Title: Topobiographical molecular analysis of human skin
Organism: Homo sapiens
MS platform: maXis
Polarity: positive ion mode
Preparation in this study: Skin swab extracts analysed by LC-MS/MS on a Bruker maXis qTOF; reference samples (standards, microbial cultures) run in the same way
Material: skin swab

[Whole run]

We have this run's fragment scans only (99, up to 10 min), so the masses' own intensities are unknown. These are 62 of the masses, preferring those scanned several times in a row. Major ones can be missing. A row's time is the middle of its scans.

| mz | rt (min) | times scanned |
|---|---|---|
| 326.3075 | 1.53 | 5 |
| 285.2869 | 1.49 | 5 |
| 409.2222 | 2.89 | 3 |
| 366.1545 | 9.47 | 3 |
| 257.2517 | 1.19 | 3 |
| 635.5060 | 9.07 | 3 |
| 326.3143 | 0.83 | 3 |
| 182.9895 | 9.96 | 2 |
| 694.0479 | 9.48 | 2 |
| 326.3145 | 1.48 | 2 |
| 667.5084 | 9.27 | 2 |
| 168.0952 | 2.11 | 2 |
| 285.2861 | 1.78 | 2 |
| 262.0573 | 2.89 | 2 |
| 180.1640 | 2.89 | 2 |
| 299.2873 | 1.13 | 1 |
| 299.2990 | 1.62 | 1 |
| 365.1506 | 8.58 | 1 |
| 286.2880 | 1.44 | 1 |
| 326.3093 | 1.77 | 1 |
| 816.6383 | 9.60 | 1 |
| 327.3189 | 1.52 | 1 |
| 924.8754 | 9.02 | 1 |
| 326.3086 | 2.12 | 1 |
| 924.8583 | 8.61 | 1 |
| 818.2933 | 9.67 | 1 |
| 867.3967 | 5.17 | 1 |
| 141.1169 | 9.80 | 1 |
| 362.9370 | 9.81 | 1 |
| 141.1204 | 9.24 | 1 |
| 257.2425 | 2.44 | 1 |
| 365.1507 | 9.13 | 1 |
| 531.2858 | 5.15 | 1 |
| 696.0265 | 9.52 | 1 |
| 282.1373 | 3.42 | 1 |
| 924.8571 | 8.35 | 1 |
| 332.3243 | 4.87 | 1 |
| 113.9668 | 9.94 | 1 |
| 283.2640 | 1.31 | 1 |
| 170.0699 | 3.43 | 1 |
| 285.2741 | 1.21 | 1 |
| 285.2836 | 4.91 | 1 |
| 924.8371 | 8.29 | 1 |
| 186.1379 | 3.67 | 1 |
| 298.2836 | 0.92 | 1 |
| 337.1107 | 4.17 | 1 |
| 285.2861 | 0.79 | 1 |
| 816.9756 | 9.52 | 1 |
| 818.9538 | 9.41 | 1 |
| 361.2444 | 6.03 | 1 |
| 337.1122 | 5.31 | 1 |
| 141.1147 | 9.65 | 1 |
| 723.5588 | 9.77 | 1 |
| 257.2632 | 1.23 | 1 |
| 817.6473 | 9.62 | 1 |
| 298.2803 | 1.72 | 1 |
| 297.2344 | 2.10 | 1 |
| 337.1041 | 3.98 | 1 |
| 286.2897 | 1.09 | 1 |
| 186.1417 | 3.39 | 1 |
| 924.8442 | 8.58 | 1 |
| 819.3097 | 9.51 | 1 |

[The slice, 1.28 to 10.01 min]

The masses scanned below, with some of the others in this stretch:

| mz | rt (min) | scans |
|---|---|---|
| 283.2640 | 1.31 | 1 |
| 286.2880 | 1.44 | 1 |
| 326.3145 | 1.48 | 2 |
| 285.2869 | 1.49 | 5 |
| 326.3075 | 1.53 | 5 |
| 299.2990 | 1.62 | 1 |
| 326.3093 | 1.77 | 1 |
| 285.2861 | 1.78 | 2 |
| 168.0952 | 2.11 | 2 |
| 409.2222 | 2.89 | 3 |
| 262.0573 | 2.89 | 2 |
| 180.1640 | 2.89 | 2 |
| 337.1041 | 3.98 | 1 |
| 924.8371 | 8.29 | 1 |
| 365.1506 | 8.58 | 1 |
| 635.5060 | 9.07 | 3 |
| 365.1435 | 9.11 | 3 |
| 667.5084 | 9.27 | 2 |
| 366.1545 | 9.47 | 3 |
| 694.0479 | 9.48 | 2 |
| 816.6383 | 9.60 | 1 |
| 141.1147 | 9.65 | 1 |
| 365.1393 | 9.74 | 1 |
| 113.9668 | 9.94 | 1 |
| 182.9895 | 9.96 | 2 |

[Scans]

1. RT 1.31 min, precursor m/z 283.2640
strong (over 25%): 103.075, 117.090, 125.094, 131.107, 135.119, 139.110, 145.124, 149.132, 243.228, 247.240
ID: Ion formula probably C18H35O2+. Confidence 0.84.
Peak formulas, by exact mass: 247.240: C18H31+ loss of 2 H2O; 243.228: C15H31O2+ loss of C3H4; 149.132: C11H17+; 139.110: C9H15O+; 131.107: C7H15O2+; 125.094: C8H13O+; 117.090: C6H13O2+; 103.075: C5H11O2+

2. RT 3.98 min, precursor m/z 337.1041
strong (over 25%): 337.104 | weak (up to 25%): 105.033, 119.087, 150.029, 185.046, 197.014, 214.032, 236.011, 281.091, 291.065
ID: Ion formula probably C18H18NaO5+. Another ion of the same compound would help confirm this.

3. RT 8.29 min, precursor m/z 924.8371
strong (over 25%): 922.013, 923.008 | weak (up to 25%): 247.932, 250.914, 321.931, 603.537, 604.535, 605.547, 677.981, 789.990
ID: Ion formula probably C60H110NO5+. Some main peaks are unassigned, so the spectrum may be mixed.

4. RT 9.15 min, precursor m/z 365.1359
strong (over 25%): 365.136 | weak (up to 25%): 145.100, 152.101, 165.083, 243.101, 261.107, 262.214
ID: Ion formula probably C20H22NaO5+. This scan alone may not settle the call.

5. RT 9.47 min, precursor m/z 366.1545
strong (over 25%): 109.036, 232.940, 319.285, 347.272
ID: Ion formula probably C16H25NNaO7+. Another ion of the same compound would help confirm this.

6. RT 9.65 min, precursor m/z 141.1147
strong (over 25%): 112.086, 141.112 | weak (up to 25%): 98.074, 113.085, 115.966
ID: Ion formula probably C6H13N4+. This scan alone may not settle the call. Confidence 0.66.
Peak formulas, by exact mass: 141.112: C6H13N4+ (precursor); 112.086: C5H10N3+ loss of CH3N
Structure candidates for C6H12N4 [M+H]+, most likely first: Methenamine, C1N2CN3CN1CN(C2)C3: 0.17; 1,3,5,7-tetrazatricyclo[5.1.1.13,5]decane, C1N2CN1CN1CN(C1)C2: 0.09; 1,3,5-triazatricyclo[3.3.1.03,7]nonan-7-amine, NC12CN3CN(CN1C3)C2: 0.03; something else: 0.71

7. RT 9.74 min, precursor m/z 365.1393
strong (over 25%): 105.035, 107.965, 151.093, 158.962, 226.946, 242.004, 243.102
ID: Ion formula probably C20H22NaO5+. Another ion of the same compound would help confirm this.

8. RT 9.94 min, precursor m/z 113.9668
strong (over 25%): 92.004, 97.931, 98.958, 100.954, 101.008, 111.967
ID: Likely inorganic or metal-containing ion. Confidence 0.80.

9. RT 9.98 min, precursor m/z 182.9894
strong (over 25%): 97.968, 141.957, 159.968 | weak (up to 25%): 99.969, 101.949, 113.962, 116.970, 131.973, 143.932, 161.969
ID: Likely inorganic or metal-containing ion. Confidence 0.80.

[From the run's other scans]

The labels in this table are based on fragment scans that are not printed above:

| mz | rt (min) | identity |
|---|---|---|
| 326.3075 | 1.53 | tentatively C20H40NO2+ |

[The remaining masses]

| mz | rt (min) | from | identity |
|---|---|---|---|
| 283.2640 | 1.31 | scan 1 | tentatively C18H35O2+ |
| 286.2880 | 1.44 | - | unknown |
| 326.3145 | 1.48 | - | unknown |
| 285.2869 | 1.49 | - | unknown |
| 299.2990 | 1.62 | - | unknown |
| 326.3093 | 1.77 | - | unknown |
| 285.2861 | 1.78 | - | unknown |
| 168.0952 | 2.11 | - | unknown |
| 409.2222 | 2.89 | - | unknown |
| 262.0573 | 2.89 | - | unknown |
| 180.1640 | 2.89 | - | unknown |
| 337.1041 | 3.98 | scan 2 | tentatively C18H18NaO5+ |
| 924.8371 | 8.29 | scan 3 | tentatively C60H110NO5+ (the spectrum may be mixed) |
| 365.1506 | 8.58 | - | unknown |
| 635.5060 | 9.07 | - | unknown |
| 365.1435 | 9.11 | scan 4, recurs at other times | tentatively C20H22NaO5+ (perhaps background, or a peak's tail) |
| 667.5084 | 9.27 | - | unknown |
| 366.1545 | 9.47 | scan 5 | tentatively C16H25NNaO7+ |
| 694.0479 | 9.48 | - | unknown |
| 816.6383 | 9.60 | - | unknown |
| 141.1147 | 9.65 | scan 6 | tentatively C6H13N4+ |
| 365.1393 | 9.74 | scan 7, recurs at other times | tentatively C20H22NaO5+ (perhaps background, or a peak's tail) |
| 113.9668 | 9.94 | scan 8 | probably an inorganic or metal-containing ion |
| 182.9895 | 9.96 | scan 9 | probably an inorganic or metal-containing ion |